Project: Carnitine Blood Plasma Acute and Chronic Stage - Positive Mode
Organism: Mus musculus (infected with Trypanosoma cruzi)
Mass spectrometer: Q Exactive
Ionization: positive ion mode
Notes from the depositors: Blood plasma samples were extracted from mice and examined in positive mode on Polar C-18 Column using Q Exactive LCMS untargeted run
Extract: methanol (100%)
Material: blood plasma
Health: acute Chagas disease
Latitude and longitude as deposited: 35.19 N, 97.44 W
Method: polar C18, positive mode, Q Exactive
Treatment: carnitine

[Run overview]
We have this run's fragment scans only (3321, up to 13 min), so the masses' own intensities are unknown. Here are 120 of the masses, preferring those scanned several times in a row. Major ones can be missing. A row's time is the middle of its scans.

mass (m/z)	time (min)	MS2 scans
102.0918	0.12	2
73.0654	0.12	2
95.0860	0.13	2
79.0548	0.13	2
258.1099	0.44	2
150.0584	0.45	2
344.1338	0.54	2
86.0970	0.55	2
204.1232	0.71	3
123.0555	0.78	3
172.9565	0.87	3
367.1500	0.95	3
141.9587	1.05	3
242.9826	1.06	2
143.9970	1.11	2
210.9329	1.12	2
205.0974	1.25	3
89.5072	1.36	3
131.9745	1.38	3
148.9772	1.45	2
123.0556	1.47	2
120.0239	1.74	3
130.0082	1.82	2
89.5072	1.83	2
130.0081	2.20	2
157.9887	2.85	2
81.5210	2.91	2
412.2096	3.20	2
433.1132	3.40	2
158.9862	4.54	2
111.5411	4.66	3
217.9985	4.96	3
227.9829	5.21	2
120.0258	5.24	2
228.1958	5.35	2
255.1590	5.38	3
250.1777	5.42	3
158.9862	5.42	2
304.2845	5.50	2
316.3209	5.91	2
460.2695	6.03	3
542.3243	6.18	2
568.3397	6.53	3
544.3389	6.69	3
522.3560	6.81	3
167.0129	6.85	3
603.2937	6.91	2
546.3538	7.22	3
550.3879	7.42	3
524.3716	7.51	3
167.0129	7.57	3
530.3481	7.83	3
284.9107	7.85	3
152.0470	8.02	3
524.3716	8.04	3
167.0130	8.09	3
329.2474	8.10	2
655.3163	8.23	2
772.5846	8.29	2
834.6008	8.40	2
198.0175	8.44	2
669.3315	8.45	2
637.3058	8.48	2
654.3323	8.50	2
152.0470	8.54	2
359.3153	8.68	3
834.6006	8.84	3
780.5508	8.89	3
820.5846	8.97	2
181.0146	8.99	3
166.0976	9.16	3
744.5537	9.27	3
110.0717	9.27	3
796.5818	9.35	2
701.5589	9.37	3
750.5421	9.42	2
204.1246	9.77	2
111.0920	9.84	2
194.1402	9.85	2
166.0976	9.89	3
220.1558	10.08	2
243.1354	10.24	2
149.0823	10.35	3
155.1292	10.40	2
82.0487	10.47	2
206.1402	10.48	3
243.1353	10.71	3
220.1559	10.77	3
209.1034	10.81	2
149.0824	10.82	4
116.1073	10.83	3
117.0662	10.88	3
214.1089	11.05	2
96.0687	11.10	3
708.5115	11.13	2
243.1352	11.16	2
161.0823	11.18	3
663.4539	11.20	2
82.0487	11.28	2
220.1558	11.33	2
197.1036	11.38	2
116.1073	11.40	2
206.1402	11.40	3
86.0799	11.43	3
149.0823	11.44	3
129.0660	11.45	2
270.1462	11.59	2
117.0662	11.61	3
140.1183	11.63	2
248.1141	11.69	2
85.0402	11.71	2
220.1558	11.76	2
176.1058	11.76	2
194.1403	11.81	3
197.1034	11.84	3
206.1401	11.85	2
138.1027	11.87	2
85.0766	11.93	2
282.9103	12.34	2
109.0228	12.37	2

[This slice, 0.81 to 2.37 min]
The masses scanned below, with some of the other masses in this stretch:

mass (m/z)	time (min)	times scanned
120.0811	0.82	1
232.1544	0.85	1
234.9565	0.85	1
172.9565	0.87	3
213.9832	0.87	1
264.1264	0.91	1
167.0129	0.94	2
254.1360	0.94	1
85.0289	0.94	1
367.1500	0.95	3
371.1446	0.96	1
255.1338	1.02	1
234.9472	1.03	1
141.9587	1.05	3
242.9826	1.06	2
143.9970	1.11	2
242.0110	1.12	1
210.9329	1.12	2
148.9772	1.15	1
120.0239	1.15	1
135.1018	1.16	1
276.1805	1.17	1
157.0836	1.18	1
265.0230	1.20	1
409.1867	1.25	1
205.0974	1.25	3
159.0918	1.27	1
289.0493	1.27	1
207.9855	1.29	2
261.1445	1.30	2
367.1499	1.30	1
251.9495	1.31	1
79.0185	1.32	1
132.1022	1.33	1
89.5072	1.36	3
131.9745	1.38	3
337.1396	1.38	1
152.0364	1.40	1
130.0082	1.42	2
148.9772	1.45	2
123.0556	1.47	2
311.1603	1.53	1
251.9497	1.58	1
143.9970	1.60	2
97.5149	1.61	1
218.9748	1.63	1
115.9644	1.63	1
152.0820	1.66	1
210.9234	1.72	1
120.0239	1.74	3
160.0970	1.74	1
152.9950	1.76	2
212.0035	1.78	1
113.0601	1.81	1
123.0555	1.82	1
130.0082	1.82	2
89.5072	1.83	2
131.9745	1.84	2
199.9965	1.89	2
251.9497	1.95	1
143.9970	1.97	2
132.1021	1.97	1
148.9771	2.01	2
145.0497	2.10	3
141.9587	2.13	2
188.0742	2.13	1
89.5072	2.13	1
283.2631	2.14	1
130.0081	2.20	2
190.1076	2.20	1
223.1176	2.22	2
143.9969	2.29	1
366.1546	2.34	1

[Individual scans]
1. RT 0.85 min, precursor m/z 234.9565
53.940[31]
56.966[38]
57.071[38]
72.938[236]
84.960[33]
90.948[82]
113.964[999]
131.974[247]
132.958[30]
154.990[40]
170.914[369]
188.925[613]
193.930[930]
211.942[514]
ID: Reads as inorganic or metal-containing ion. (p = 0.80)

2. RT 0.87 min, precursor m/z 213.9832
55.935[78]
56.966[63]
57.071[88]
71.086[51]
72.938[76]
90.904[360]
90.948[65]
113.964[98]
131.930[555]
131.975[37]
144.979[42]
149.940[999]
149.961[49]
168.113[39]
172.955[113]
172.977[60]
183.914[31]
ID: Reads as inorganic or metal-containing ion. (p = 0.80)

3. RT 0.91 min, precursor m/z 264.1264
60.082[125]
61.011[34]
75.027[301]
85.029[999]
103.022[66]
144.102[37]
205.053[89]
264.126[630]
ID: Composition C11H22NO4S+; not identified further. (p = 0.97).
Fragment ions:
- m/z 60.082 C3H10N+
- m/z 75.027 C3H7S+
- m/z 85.029 C4H5O2+
- m/z 103.022 C4H7OS+
- m/z 205.053 C8H13O4S+ loss of C3H9N
- m/z 264.126 C11H22NO4S+ precursor

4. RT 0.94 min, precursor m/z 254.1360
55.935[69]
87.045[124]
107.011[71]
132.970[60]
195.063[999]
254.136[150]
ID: Ion formula probably C11H21NNaO4+. (p = 0.60).
Fragment ions:
- m/z 87.045 C4H7O2+
- m/z 107.011 C4H4NaO2+
- m/z 195.063 C8H12NaO4+ loss of C3H9N
- m/z 254.136 C11H21NNaO4+ precursor

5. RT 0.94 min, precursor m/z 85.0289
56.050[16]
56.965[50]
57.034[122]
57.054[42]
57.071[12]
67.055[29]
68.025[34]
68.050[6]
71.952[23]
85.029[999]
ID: Mass differences fit CO to 57.034. Low-mass fragments fit 57.034 C3H5O+.

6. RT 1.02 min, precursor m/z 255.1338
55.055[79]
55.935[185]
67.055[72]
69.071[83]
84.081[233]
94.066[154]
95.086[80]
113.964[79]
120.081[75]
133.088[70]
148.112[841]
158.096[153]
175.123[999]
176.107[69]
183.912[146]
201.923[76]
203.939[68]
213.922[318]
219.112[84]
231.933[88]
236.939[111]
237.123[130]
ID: [M+H]+ of C12H18N2O4; best candidate, uncertain: pyrraline, NC(CCCCn1c(C=O)ccc1CO)C(=O)O. (p = 0.67).
Fragment ions:
- m/z 55.055 C4H7+
- m/z 67.055 C5H7+
- m/z 69.071 C5H9+
- m/z 84.081 C5H10N+
- m/z 94.066 C6H8N+
- m/z 95.086 C7H11+
- m/z 120.081 C8H10N+
- m/z 148.112 C10H14N+
- m/z 158.096 C11H12N+
- m/z 175.123 C11H15N2+ loss of CH4O4
- m/z 176.107 C11H14NO+ loss of CH5NO3
- m/z 237.123 C12H17N2O3+ loss of H2O
Chance of each structure for C12H18N2O4 [M+H]+:
- pyrraline, NC(CCCCn1c(C=O)ccc1CO)C(=O)O: 67%
- NC(CCCCc1cc(CO)[nH]c1C=O)C(=O)O: 4%
- not listed: 29%

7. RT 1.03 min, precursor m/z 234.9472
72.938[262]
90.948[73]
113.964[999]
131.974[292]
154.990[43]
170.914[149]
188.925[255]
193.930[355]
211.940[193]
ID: Reads as inorganic or metal-containing ion. (p = 0.80)

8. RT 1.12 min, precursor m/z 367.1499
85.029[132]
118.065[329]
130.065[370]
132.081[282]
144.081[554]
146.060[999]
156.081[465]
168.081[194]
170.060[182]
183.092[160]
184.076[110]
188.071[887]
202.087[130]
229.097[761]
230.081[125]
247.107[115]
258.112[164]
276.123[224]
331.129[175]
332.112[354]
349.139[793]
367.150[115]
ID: [M+H]+ of C17H22N2O7; best candidate, uncertain: 1-beta-D-Glucopyranosyl-L-tryptophan, NC(Cc1cn(C2OC(CO)C(O)C(O)C2O)c2ccccc12)C(=O)O. (p = 0.70).
Fragment ions:
- m/z 85.029 C4H5O2+
- m/z 118.065 C8H8N+
- m/z 130.065 C9H8N+
- m/z 132.081 C9H10N+
- m/z 144.081 C10H10N+
- m/z 146.060 C9H8NO+
- m/z 156.081 C11H10N+
- m/z 168.081 C12H10N+
- m/z 170.060 C11H8NO+
- m/z 183.092 C12H11N2+
- m/z 184.076 C12H10NO+
- m/z 188.071 C11H10NO2+
- m/z 202.087 C12H12NO2+
- m/z 229.097 C13H13N2O2+
- m/z 230.081 C13H12NO3+
- m/z 247.107 C13H15N2O3+
- m/z 331.129 C17H19N2O5+ loss of 2 H2O
- m/z 367.150 C17H23N2O7+ precursor
Chance of each structure for C17H22N2O7 [M+H]+:
- 1-beta-D-Glucopyranosyl-L-tryptophan, NC(Cc1cn(C2OC(CO)C(O)C(O)C2O)c2ccccc12)C(=O)O: 70%
- Tryptophan 2-C-mannoside, NC(Cc1c(C2OC(CO)C(O)C(O)C2O)[nH]c2ccccc12)C(=O)O: 9%
- not listed: 21%

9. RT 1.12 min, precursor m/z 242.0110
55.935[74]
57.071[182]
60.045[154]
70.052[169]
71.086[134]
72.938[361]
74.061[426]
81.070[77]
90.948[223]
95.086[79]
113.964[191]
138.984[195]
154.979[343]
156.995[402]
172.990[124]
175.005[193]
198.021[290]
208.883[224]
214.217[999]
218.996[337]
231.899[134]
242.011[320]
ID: Probably not a sample metabolite as such: iron adduct ion, FeC8H12NO4+. (p = 0.85)

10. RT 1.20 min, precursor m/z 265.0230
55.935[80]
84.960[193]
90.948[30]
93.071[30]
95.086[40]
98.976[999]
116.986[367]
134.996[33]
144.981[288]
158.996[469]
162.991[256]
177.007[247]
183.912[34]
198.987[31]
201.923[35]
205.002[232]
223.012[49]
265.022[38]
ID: Probably not a sample metabolite as such: calcium adduct ion, CaC7H13O8+. (p = 0.92)

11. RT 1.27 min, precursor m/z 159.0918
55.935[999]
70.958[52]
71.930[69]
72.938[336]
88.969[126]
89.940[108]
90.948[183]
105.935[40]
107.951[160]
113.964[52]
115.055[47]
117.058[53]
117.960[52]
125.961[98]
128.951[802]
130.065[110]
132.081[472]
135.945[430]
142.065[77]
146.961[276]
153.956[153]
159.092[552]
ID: Reads as inorganic or metal-containing ion. (p = 0.80)

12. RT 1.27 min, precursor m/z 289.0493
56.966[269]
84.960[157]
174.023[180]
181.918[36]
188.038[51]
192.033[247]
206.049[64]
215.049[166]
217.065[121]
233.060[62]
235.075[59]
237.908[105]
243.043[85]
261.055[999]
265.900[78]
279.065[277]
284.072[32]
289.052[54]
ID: Mass differences fit CO to 261.055, C2H2O3 to 215.049. Candidate ion formulas, none certain: C10H13N2O6S+ 0.66. The first would be C10H12N2O6S as [M+H]+. Under C10H13N2O6S+: fragment formulas: 261.055 C9H13N2O5S+, 243.043 C9H11N2O4S+, 233.060 C8H13N2O4S+, 217.065 C8H13N2O3S+, 215.049 C8H11N2O3S+, 206.049 C7H12NO4S+, 192.033 C6H10NO4S+, 188.038 C7H10NO3S+, 174.023 C6H8NO3S+.

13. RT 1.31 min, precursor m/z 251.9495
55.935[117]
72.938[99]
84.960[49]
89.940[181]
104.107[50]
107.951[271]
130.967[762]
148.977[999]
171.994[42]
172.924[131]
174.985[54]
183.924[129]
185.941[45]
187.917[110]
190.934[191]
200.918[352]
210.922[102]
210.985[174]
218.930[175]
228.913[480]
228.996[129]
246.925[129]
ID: Reads as inorganic or metal-containing ion. (p = 0.80)

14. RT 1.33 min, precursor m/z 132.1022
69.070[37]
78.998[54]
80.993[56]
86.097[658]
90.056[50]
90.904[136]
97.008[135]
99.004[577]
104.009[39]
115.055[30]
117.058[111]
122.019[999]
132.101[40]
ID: Composition C6H14NO2+; not identified further. Some main peaks are unassigned, so the spectrum may be mixed.

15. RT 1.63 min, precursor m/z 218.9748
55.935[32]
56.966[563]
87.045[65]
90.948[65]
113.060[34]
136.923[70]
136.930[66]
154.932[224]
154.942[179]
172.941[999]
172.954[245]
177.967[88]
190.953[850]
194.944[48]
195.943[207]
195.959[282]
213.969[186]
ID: Reads as inorganic or metal-containing ion. (p = 0.80)

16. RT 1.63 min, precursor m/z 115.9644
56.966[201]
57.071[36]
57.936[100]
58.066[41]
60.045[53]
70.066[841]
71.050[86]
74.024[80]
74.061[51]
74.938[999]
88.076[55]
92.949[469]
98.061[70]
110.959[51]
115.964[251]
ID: Probably not a sample metabolite as such: nickel adduct ion, NiC2H4NO+. (p = 0.82)

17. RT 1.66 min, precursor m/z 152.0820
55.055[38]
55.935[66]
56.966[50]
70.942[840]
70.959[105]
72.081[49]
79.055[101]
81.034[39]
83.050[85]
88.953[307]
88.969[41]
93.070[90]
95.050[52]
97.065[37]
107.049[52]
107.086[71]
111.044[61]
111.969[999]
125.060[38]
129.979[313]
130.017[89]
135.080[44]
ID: Composition C7H10N3O+; not identified further. This scan alone may not settle the call. Some main peaks are unassigned, so the spectrum may be mixed.

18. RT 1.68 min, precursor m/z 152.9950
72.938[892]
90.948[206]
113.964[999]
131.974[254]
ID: Reads as inorganic or metal-containing ion. (p = 0.80)

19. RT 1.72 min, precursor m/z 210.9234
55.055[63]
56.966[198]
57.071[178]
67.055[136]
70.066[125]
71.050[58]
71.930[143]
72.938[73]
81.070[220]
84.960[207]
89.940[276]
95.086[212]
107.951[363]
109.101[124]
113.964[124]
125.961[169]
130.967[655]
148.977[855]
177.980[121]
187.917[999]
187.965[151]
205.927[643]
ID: Reads as inorganic or metal-containing ion. (p = 0.80)

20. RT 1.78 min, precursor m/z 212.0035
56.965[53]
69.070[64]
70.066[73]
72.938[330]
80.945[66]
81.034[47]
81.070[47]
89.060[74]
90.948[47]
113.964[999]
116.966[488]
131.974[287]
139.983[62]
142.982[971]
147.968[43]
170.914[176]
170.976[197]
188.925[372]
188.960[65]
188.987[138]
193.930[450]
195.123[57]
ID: Reads as inorganic or metal-containing ion. (p = 0.80)

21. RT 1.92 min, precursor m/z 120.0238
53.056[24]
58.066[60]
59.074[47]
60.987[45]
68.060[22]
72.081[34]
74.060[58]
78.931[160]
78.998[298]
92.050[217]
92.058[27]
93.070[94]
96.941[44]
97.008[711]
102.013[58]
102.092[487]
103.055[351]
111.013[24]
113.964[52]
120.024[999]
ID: Not annotated.

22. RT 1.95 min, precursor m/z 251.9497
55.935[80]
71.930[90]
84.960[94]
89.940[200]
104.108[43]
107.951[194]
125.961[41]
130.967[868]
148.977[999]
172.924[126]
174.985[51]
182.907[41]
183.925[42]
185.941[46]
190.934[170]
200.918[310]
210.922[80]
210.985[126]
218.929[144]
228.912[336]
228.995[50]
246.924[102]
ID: Reads as inorganic or metal-containing ion. (p = 0.80)

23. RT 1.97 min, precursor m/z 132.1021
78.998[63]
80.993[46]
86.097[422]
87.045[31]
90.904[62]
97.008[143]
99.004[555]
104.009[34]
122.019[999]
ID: Composition C6H14NO2+; not identified further. Some main peaks are unassigned, so the spectrum may be mixed.

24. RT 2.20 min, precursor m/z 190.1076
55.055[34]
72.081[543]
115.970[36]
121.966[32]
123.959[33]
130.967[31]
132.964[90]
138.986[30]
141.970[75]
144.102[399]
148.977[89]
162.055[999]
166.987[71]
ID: Composition C8H16NO4+; not identified further.

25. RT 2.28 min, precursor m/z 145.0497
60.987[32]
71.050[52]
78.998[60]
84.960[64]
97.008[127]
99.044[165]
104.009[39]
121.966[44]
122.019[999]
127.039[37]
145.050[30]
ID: Composition C6H9O4+; not identified further. Some main peaks are unassigned, so the spectrum may be mixed.

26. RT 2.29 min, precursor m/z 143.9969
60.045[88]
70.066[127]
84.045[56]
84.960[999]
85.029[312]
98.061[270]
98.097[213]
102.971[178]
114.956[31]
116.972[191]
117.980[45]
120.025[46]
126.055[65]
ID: Reads as inorganic or metal-containing ion. This scan alone may not settle the call. (p = 0.78)

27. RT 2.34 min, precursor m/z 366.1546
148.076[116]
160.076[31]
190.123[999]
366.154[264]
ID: Ion C18H24NO7+, likely [M+H]+ of C18H23NO7; structure open. This scan alone may not settle the call. (p = 0.86).
Fragment ions:
- m/z 148.076 C9H10NO+
- m/z 190.123 C12H16NO+
- m/z 366.154 C18H24NO7+ precursor

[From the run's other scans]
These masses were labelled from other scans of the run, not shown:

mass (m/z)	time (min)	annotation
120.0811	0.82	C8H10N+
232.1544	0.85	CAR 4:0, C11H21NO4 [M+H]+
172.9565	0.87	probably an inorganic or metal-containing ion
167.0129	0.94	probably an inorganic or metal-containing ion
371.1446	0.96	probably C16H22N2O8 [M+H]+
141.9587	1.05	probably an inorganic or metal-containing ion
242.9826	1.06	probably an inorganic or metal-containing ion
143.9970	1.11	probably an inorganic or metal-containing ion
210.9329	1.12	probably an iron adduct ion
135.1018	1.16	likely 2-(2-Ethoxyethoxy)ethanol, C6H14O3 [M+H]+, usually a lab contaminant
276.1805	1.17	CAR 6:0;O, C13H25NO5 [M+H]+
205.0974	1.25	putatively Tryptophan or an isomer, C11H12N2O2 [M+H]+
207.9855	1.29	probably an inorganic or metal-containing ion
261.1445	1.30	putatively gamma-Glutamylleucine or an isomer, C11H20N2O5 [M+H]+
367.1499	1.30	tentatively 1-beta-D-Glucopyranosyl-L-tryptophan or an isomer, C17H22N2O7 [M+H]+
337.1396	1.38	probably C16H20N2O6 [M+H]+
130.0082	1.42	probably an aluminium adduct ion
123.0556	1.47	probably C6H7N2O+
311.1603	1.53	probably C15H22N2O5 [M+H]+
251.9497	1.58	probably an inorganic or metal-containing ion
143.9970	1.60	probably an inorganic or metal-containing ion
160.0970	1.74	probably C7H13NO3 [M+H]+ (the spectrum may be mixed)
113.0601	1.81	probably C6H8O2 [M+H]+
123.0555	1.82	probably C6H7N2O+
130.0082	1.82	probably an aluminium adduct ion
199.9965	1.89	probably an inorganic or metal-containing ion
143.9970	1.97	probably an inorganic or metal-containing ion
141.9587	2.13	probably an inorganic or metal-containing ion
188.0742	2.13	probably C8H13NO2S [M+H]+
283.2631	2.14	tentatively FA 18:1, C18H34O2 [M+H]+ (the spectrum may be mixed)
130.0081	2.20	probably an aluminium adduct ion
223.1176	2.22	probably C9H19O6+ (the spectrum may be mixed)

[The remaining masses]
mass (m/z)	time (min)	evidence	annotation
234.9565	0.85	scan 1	probably an inorganic or metal-containing ion
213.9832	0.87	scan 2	probably an inorganic or metal-containing ion
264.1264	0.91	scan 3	C11H22NO4S+
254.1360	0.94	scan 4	tentatively C11H21NNaO4+
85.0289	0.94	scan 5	not assigned
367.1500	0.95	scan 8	tentatively 1-beta-D-Glucopyranosyl-L-tryptophan, C17H22N2O7 [M+H]+
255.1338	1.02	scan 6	tentatively pyrraline, C12H18N2O4 [M+H]+
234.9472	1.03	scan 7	probably an inorganic or metal-containing ion
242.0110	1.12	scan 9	probably an iron adduct ion
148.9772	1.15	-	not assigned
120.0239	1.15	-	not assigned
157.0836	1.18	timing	probably [M+Na]+ of the molecule that gives 135.1018 (likely 2-(2-Ethoxyethoxy)ethanol), usually a lab contaminant
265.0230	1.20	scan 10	probably a calcium adduct ion
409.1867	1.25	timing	probably [2M+H]+ of the molecule that gives 205.0974 (putatively Tryptophan or an isomer)
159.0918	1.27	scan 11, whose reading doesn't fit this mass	not assigned
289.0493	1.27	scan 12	not assigned
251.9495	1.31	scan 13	probably an inorganic or metal-containing ion
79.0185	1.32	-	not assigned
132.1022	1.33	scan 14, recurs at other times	probably C6H14NO2+ (the spectrum may be mixed) (perhaps background, or a peak's tail)
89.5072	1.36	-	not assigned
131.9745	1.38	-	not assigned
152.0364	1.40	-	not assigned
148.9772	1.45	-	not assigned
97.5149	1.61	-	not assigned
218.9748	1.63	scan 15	probably an inorganic or metal-containing ion
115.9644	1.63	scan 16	probably a nickel adduct ion
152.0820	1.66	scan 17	probably C7H10N3O+ (the spectrum may be mixed)
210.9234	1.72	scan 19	probably an inorganic or metal-containing ion
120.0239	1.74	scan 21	not assigned
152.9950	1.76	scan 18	probably an inorganic or metal-containing ion
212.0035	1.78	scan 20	probably an inorganic or metal-containing ion
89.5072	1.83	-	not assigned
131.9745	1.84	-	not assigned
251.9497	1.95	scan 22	probably an inorganic or metal-containing ion
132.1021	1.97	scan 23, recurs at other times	probably C6H14NO2+ (the spectrum may be mixed) (perhaps background, or a peak's tail)
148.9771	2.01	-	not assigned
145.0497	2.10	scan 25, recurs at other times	probably C6H9O4+ (the spectrum may be mixed) (perhaps background, or a peak's tail)
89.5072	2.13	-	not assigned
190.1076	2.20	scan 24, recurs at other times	probably C8H16NO4+ (perhaps background, or a peak's tail)
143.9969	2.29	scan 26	probably an inorganic or metal-containing ion
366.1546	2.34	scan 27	probably C18H23NO7 [M+H]+

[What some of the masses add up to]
- At 1.16 min, 2 masses probably come from one molecule, likely 2-(2-Ethoxyethoxy)ethanol (C6H14O3), usually a lab contaminant: 135.1018 [M+H]+ and 157.0836 [M+Na]+.
- At 1.25 min, 2 masses probably come from one molecule, putatively Tryptophan or an isomer (C11H12N2O2): 205.0974 [M+H]+ and 409.1867 [2M+H]+.